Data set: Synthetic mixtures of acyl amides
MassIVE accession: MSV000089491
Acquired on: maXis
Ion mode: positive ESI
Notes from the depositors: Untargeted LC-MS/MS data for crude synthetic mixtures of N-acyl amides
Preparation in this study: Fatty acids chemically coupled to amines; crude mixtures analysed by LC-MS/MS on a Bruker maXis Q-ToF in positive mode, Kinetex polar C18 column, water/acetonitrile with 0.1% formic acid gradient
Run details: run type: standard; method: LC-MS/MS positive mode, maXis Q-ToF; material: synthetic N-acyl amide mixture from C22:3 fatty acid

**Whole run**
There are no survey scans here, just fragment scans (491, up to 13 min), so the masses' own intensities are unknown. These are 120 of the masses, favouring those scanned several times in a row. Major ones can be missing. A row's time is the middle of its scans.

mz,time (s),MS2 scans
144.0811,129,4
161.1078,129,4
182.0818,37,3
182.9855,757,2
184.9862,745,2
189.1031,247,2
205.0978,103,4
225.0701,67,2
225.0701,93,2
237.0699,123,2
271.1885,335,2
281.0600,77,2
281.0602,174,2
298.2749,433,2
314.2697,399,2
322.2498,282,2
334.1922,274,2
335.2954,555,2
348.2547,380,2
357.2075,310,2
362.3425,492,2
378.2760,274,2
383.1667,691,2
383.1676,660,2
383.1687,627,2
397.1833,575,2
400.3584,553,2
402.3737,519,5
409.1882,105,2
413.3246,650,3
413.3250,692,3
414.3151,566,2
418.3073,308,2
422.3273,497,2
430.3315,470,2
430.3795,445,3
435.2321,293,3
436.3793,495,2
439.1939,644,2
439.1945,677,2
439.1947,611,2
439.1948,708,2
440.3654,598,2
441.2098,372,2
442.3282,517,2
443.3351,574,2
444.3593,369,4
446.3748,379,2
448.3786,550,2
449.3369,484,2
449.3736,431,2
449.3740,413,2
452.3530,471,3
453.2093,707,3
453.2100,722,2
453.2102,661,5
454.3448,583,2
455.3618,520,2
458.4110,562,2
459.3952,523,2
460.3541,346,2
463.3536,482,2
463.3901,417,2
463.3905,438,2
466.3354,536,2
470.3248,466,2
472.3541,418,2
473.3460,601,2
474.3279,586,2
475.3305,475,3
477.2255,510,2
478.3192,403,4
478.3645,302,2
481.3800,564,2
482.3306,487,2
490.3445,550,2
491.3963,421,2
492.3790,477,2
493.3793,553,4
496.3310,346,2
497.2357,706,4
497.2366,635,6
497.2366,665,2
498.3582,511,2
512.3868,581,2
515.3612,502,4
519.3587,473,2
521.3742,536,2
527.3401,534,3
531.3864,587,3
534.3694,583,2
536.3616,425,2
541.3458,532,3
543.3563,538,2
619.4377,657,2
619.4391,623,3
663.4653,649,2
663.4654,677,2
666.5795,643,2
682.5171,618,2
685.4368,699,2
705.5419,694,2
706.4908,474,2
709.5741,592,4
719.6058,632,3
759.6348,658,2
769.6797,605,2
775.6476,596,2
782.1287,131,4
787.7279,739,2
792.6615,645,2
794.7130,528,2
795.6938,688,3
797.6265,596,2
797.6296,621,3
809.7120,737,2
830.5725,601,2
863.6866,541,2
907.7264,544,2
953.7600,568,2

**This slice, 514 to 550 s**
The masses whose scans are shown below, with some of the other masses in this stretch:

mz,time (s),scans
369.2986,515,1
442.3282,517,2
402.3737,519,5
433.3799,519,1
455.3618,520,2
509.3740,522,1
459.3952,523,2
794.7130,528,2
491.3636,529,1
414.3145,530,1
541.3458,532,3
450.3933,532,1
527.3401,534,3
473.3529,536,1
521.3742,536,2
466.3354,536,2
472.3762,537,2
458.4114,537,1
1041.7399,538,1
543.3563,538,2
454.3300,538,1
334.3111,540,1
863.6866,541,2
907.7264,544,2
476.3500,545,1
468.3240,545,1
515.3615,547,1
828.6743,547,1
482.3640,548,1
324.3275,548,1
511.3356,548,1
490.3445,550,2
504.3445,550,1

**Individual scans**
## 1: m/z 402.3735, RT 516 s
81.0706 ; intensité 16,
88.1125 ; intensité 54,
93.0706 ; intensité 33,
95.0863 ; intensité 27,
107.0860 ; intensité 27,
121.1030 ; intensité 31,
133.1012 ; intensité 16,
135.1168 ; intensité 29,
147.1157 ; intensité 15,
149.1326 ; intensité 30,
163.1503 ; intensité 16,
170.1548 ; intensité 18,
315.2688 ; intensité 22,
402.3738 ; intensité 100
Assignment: A weak lead: FA 22:4 amide of isoamylamine, C27H47NO, [M+H]+.
Peak assignments:
  81.0706: C6H9+
  88.1125: C5H14N+
  93.0706: C7H9+
  95.0863: C7H11+
  107.0860: C8H11+
  133.1012: C10H13+
  135.1168: C10H15+
  149.1326: C11H17+
  170.1548: C10H20NO+
  315.2688: C22H35O+ (C5H13N lost)
  402.3738: C27H48NO+ precursor

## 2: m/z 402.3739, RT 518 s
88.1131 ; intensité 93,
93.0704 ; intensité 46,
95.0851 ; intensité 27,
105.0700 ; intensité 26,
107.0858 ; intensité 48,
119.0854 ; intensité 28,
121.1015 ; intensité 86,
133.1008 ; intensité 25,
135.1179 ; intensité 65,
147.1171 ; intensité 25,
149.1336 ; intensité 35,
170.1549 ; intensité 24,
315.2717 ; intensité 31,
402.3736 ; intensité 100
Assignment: A weak lead: FA 22:4 amide of isoamylamine, C27H47NO, [M+H]+.
Peak assignments:
  88.1131: C5H14N+
  93.0704: C7H9+
  95.0851: C7H11+
  105.0700: C8H9+
  107.0858: C8H11+
  119.0854: C9H11+
  121.1015: C9H13+
  133.1008: C10H13+
  135.1179: C10H15+
  147.1171: C11H15+
  149.1336: C11H17+
  170.1549: C10H20NO+
  402.3736: C27H48NO+ precursor

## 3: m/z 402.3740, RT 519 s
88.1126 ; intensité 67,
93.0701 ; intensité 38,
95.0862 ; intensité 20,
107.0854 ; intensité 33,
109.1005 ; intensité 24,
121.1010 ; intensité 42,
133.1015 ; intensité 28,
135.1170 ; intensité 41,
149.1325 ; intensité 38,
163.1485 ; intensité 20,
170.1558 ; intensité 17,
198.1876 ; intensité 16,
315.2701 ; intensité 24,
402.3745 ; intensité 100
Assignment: A weak lead: FA 22:4 amide of isoamylamine, C27H47NO, [M+H]+.
Peak assignments:
  88.1126: C5H14N+
  93.0701: C7H9+
  95.0862: C7H11+
  107.0854: C8H11+
  109.1005: C8H13+
  121.1010: C9H13+
  133.1015: C10H13+
  135.1170: C10H15+
  149.1325: C11H17+
  163.1485: C12H19+
  315.2701: C22H35O+ (C5H13N lost)
  402.3745: C27H48NO+ precursor

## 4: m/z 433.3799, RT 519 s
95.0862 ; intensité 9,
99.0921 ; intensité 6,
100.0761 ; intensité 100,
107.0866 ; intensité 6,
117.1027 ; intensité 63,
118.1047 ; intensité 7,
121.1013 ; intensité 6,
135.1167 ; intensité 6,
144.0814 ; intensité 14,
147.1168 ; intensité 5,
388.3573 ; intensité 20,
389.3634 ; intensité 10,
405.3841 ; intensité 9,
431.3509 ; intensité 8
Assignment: Ion formula probably C27H49N2O2+.
Peak assignments:
  95.0862: C7H11+
  99.0921: C5H11N2+
  100.0761: C5H10NO+
  107.0866: C8H11+
  117.1027: C5H13N2O+
  121.1013: C9H13+
  135.1167: C10H15+
  147.1168: C11H15+
  388.3573: C26H46NO+ (CH3NO lost)
  405.3841: C26H49N2O+ (CO lost)

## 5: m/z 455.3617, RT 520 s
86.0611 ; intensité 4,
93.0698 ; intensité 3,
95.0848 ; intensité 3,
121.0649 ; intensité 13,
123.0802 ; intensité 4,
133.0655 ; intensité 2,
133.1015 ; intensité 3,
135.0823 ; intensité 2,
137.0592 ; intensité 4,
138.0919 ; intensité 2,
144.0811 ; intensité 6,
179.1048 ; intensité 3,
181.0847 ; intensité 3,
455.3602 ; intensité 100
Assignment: Ion formula probably C27H48N2NaO2+. Another ion of the same compound would help confirm this.
Peak assignments:
  86.0611: C4H8NO+
  93.0698: C7H9+
  95.0848: C7H11+
  121.0649: C8H9O+
  123.0802: C8H11O+
  133.0655: C9H9O+
  133.1015: C10H13+
  137.0592: C8H9O2+
  138.0919: C8H12NO+
  179.1048: C9H16NaO2+
  455.3602: C27H48N2NaO2+ precursor

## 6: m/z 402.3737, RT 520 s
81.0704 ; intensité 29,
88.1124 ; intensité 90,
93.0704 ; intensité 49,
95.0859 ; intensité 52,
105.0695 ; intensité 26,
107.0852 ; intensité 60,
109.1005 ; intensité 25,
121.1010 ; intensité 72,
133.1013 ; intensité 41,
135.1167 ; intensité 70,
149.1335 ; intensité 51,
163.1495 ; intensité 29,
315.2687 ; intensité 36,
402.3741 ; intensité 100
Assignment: A weak lead: FA 22:4 amide of isoamylamine, C27H47NO, [M+H]+.
Peak assignments:
  81.0704: C6H9+
  88.1124: C5H14N+
  93.0704: C7H9+
  95.0859: C7H11+
  105.0695: C8H9+
  107.0852: C8H11+
  109.1005: C8H13+
  121.1010: C9H13+
  133.1013: C10H13+
  135.1167: C10H15+
  149.1335: C11H17+
  315.2687: C22H35O+ (C5H13N lost)
  402.3741: C27H48NO+ precursor

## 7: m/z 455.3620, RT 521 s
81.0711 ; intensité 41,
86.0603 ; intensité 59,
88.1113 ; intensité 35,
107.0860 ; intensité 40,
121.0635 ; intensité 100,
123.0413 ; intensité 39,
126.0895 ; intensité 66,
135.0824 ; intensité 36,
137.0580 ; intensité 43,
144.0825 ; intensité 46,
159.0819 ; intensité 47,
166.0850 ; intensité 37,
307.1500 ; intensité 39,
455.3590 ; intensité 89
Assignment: Ion formula probably C27H48N2NaO2+. Another ion of the same compound would help confirm this.
Peak assignments:
  86.0603: C4H8NO+
  88.1113: C5H14N+
  107.0860: C8H11+
  121.0635: C6H10NaO+
  123.0413: C5H8NaO2+
  126.0895: C5H13NNaO+
  137.0580: C6H10NaO2+
  166.0850: C7H13NNaO2+
  455.3590: C27H48N2NaO2+ precursor

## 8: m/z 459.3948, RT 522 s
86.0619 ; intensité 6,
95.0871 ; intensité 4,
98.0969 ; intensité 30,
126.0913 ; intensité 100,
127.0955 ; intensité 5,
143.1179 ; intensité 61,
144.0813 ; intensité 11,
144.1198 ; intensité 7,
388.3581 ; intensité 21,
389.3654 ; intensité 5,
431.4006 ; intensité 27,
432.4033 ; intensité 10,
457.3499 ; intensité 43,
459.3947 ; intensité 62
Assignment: Neutral losses: CO to 431.4006. By mass alone: 98.0969 C6H12N+. No formula scored well. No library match.

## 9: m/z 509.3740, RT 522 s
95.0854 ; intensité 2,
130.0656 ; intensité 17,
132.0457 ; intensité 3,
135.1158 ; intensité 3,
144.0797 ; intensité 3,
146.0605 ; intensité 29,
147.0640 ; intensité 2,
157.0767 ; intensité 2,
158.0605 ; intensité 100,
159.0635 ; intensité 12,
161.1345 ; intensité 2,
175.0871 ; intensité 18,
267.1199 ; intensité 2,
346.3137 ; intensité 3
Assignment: Ion formula probably C32H49N2O3+.
Peak assignments:
  130.0656: C9H8N+
  146.0605: C9H8NO+
  158.0605: C10H8NO+
  175.0871: C10H11N2O+

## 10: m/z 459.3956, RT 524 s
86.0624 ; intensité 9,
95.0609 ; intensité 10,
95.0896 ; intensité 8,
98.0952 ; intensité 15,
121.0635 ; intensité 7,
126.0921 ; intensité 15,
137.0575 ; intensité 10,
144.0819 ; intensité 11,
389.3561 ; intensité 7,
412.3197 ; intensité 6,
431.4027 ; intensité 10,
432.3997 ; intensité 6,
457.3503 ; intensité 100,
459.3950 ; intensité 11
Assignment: By mass alone: 126.0921 C7H12NO+, 95.0609 C5H7N2+. No formula scored well. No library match.

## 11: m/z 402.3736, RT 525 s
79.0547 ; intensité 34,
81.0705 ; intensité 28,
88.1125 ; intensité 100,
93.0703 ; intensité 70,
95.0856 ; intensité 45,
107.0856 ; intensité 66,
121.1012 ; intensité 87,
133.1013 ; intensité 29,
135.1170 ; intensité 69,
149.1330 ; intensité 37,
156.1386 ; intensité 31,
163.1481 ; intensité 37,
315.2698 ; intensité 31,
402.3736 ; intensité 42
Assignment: A weak lead: FA 22:4 amide of isoamylamine, C27H47NO, [M+H]+.
Peak assignments:
  79.0547: C6H7+
  81.0705: C6H9+
  88.1125: C5H14N+
  93.0703: C7H9+
  95.0856: C7H11+
  107.0856: C8H11+
  121.1012: C9H13+
  133.1013: C10H13+
  135.1170: C10H15+
  149.1330: C11H17+
  156.1386: C9H18NO+
  163.1481: C12H19+
  315.2698: C22H35O+ (C5H13N lost)
  402.3736: C27H48NO+ precursor

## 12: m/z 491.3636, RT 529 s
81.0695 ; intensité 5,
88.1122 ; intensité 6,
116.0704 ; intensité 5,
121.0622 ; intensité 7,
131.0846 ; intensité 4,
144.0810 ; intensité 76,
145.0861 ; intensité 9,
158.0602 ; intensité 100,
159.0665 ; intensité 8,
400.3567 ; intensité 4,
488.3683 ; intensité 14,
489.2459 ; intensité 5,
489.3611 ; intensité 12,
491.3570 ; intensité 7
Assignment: Ion formula probably C32H47N2O2+.
Peak assignments:
  81.0695: C6H9+
  88.1122: C5H14N+
  116.0704: C5H10NO2+
  158.0602: C10H8NO+

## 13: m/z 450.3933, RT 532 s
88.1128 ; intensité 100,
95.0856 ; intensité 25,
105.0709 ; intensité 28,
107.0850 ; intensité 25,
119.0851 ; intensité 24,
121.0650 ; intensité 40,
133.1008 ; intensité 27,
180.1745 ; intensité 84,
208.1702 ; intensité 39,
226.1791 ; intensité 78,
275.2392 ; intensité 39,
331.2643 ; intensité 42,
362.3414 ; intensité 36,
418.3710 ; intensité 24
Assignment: By mass alone: 133.1008 C10H13+, 119.0851 C9H11+, 107.0850 C8H11+, 105.0709 C8H9+, 95.0856 C7H11+, 88.1128 C5H14N+. No formula scored well. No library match.

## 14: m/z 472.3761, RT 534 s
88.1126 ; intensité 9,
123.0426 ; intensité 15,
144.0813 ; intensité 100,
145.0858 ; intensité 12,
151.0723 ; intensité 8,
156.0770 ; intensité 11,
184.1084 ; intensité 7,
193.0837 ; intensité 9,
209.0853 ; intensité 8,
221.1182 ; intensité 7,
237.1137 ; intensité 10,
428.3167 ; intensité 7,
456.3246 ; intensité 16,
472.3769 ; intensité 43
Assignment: By mass alone: 156.0770 C6H10N3O2+, 88.1126 C5H14N+. No formula scored well. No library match.

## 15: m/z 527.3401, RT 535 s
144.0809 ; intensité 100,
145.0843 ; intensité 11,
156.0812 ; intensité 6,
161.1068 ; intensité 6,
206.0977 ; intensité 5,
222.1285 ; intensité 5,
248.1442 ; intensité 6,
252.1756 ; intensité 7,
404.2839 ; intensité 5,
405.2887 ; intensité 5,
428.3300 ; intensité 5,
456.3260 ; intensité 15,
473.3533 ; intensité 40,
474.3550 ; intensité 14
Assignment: By mass alone: 161.1068 C10H13N2+, 156.0812 C11H10N+. No formula scored well. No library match.

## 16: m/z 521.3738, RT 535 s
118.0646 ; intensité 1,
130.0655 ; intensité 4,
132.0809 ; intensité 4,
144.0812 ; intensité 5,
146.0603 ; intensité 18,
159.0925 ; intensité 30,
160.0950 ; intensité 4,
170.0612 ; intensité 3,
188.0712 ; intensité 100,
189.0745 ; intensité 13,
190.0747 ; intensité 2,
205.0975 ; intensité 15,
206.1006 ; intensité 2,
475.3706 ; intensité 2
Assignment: Ion formula C33H49N2O3+; adduct and structure open. Likely class: Carboxylic acids and derivatives.
Peak assignments:
  130.0655: C9H8N+
  132.0809: C9H10N+
  146.0603: C9H8NO+
  159.0925: C10H11N2+
  188.0712: C11H10NO2+
  205.0975: C11H13N2O2+

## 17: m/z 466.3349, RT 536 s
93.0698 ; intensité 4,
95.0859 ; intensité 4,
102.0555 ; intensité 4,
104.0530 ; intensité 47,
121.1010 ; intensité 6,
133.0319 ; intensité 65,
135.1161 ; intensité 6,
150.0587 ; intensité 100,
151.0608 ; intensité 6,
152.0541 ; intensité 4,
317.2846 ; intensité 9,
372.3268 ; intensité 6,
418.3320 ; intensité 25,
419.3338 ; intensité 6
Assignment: Ion C27H48NO3S+, likely [M+H]+ of C27H47NO3S; structure open. Likely class: Carboxylic acids and derivatives.
Peak assignments:
  93.0698: C7H9+
  102.0555: C4H8NO2+
  104.0530: C4H10NS+
  121.1010: C9H13+
  133.0319: C5H9O2S+
  150.0587: C5H12NO2S+
  152.0541: C8H10NS+
  317.2846: C22H37O+ (C5H11NO2S lost)
  372.3268: C25H42NO+ (C2H6O2S lost)
  418.3320: C26H44NO3+ (CH4S lost)

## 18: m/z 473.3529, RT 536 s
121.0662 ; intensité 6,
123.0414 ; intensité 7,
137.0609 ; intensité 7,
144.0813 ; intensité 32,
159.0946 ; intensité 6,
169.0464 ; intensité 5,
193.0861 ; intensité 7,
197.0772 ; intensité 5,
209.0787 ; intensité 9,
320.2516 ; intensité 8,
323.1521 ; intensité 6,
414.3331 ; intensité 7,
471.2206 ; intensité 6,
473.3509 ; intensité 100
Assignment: Ion C32H45N2O+, likely [M+H]+ of C32H44N2O; structure open.

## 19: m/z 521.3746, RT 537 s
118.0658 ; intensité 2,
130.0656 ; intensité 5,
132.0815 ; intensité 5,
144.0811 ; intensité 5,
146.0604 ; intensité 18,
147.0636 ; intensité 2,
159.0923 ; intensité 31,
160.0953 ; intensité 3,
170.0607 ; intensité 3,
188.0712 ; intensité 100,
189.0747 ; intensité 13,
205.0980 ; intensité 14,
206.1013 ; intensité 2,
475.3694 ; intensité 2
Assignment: Ion formula C33H49N2O3+; adduct and structure open. Likely class: Carboxylic acids and derivatives.
Peak assignments:
  130.0656: C9H8N+
  132.0815: C9H10N+
  146.0604: C9H8NO+
  159.0923: C10H11N2+
  188.0712: C11H10NO2+
  205.0980: C11H13N2O2+

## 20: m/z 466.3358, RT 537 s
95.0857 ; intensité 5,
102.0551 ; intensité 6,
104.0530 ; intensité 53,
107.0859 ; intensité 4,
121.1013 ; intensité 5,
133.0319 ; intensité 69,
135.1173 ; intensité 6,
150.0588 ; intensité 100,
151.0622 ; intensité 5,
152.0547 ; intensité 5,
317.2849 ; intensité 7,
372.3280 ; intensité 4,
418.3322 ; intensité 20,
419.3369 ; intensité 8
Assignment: Ion C27H48NO3S+, likely [M+H]+ of C27H47NO3S; structure open. Likely class: Carboxylic acids and derivatives.
Peak assignments:
  95.0857: C7H11+
  102.0551: C4H8NO2+
  104.0530: C4H10NS+
  107.0859: C8H11+
  121.1013: C9H13+
  133.0319: C5H9O2S+
  135.1173: C10H15+
  150.0588: C5H12NO2S+
  317.2849: C22H37O+ (C5H11NO2S lost)
  418.3322: C26H44NO3+ (CH4S lost)

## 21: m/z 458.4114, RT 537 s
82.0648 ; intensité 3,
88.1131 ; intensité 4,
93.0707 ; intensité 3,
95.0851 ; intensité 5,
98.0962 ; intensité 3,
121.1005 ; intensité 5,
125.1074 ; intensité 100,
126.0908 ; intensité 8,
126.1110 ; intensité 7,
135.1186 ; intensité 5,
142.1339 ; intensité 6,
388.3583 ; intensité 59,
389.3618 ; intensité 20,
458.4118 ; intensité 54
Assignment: Ion C29H52N3O+, likely [M+H]+ of C29H51N3O; structure open.
Peak assignments:
  88.1131: C5H14N+
  95.0851: C7H11+
  121.1005: C9H13+
  125.1074: C7H13N2+
  126.0908: C7H12NO+
  142.1339: C7H16N3+
  388.3583: C26H46NO+ (C3H6N2 lost)
  458.4118: C29H52N3O+ precursor

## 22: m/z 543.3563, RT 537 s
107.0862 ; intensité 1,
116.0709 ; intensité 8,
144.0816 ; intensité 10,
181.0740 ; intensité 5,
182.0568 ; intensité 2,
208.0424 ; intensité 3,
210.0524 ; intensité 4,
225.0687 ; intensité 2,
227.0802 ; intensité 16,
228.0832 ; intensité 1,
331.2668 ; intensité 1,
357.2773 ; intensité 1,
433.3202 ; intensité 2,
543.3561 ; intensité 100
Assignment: Ion C33H48N2NaO3+, likely [M+Na]+ of C33H48N2O3; structure open. Likely class: Carboxylic acids and derivatives. Another ion of the same compound would help confirm this.
Peak assignments:
  107.0862: C8H11+
  116.0709: C5H10NO2+
  181.0740: C10H10N2Na+
  210.0524: C11H9NNaO2+
  227.0802: C11H12N2NaO2+
  357.2773: C22H38NaO2+ (C11H10N2O lost)
  543.3561: C33H48N2NaO3+ precursor

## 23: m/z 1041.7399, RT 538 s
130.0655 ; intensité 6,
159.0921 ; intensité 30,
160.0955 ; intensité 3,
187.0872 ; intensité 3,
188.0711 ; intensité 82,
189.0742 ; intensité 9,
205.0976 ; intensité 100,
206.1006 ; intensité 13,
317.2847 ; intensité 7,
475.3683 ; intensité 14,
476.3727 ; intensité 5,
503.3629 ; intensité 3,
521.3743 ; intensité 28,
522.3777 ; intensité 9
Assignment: Elutes with scan 22, and together they fit one molecule, C33H48N2O3, as [M+Na]+ there and [2M+H]+ here. That would make the ion C66H97N4O6+.
Peak assignments:
  130.0655: C9H8N+
  159.0921: C10H11N2+
  188.0711: C11H10NO2+
  205.0976: C11H13N2O2+
  317.2847: C22H37O+
  475.3683: C32H47N2O+

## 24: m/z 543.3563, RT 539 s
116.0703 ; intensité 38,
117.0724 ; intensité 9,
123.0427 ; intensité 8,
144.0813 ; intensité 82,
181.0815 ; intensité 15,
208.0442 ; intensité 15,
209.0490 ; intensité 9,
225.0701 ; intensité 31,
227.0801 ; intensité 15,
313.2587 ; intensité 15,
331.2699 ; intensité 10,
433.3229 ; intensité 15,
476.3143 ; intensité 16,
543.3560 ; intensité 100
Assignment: Ion C33H48N2NaO3+, likely [M+Na]+ of C33H48N2O3; structure open. Likely class: Carboxylic acids and derivatives. Another ion of the same compound would help confirm this.
Peak assignments:
  116.0703: C5H10NO2+
  123.0427: C5H8NaO2+
  227.0801: C11H12N2NaO2+
  433.3229: C29H41N2O+ (C4H7NaO2 lost)
  543.3560: C33H48N2NaO3+ precursor

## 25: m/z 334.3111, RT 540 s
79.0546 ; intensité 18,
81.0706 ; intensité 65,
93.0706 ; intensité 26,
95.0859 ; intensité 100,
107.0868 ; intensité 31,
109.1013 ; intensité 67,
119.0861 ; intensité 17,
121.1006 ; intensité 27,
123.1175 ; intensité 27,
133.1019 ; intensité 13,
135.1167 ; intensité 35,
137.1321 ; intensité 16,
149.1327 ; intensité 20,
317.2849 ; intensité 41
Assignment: Ion formula C22H40NO+; adduct and structure open.
Peak assignments:
  79.0546: C6H7+
  81.0706: C6H9+
  93.0706: C7H9+
  95.0859: C7H11+
  109.1013: C8H13+
  119.0861: C9H11+
  121.1006: C9H13+
  123.1175: C9H15+
  133.1019: C10H13+
  135.1167: C10H15+ (C12H25NO lost)
  137.1321: C10H17+ (C12H23NO lost)
  149.1327: C11H17+ (C11H23NO lost)
  317.2849: C22H37O+ (NH3 lost)

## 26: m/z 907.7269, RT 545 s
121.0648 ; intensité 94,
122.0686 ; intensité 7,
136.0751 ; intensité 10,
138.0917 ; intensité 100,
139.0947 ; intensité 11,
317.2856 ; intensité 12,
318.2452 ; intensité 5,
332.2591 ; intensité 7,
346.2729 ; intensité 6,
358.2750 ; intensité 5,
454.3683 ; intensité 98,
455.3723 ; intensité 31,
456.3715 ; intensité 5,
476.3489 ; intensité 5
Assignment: Ion formula probably C60H95N2O4+. Another ion of the same compound would help confirm this.
Peak assignments:
  121.0648: C8H9O+
  136.0751: C8H10NO+
  138.0917: C8H12NO+
  317.2856: C22H37O+
  332.2591: C21H34NO2+
  346.2729: C22H36NO2+
  358.2750: C23H36NO2+
  454.3683: C30H48NO2+

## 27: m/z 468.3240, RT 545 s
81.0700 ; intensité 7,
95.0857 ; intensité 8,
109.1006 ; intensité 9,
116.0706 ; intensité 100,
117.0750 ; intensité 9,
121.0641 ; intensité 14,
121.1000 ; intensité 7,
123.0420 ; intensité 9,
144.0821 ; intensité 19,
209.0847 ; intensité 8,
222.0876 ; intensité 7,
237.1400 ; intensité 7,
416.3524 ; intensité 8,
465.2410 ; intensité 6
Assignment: By mass alone: 116.0706 C5H10NO2+, 109.1006 C8H13+, 95.0857 C7H11+, 81.0700 C6H9+. No formula scored well. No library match.

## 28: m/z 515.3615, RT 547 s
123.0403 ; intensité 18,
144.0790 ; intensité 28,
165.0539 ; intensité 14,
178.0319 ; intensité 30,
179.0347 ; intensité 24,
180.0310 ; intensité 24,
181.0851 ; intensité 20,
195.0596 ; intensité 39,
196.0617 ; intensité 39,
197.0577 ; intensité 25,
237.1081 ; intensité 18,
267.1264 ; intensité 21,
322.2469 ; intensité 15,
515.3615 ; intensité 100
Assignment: Ion formula C32H48N2NaO2+; adduct and structure open. Another ion of the same compound would help confirm this.

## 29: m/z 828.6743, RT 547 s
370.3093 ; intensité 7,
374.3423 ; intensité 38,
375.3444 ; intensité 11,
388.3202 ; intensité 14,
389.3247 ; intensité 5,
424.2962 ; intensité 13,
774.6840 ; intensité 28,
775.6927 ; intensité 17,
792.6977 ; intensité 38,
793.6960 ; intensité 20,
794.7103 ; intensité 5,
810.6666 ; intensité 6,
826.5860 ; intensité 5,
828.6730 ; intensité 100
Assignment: Neutral losses: H2O to 810.6666, HCl to 792.6977. No formula scored well. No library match.

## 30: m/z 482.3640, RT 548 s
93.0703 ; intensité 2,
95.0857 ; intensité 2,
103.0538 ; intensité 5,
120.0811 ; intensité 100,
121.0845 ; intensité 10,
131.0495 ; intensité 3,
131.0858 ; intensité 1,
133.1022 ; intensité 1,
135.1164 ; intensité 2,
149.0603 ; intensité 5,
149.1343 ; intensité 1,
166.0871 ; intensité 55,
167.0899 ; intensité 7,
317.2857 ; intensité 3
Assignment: FA 22:3 amide of phenylalanine, C31H47NO3, [M+H]+ (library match). Class: N-acyl amide.
Peak assignments:
  93.0703: C7H9+
  95.0857: C7H11+
  103.0538: C8H7+
  120.0811: C8H10N+
  131.0495: C9H7O+
  131.0858: C10H11+
  135.1164: C10H15+
  149.0603: C9H9O2+
  166.0871: C9H12NO2+
  317.2857: C22H37O+ (C9H11NO2 lost)

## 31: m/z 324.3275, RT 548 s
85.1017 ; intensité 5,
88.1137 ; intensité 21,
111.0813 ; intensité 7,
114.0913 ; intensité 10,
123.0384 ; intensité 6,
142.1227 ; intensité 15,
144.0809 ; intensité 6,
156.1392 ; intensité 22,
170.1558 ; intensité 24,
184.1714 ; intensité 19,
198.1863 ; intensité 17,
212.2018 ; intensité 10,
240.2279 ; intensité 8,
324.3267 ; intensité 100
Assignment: Ion formula C21H42NO+; adduct and structure open.

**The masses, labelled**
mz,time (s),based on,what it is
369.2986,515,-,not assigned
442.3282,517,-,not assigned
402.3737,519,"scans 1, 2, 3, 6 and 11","tentatively FA 22:4 amide of isoamylamine, C27H47NO [M+H]+"
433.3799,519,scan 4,tentatively C27H49N2O2+
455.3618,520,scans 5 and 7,tentatively C27H48N2NaO2+
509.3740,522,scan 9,tentatively C32H49N2O3+
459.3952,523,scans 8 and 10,not assigned
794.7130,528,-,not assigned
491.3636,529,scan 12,tentatively C32H47N2O2+
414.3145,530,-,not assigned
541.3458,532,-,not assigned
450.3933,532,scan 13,not assigned
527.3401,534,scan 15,not assigned
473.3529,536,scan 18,probably C32H44N2O [M+H]+
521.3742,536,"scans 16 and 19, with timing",probably [M+H]+ of the molecule that gives 543.3563 (C33H48N2O3)
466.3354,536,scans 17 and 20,probably C27H47NO3S [M+H]+
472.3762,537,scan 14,not assigned
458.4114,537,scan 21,probably C29H51N3O [M+H]+
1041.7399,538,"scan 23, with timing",probably [2M+H]+ of the molecule that gives 543.3563 (C33H48N2O3)
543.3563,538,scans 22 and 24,probably C33H48N2O3 [M+Na]+
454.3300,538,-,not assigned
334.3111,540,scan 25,C22H40NO+
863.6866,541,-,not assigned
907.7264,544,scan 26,tentatively C60H95N2O4+
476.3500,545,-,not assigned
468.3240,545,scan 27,not assigned
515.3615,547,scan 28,probably C32H48N2NaO2+
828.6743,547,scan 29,not assigned
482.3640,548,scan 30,"putatively FA 22:3 amide of phenylalanine, C31H47NO3 [M+H]+"
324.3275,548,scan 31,probably C21H42NO+
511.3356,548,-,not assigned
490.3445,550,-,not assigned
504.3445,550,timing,probably [M+Na]+ of the molecule that gives 482.3640 (putatively FA 22:3 amide of phenylalanine)

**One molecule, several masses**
- At 538 s, 3 masses probably come from one molecule, C33H48N2O3: 543.3563 [M+Na]+, 521.3742 [M+H]+ and 1041.7399 [2M+H]+.
- At 548 s, 2 masses probably come from one molecule, putatively FA 22:3 amide of phenylalanine (C31H47NO3): 482.3640 [M+H]+ and 504.3445 [M+Na]+.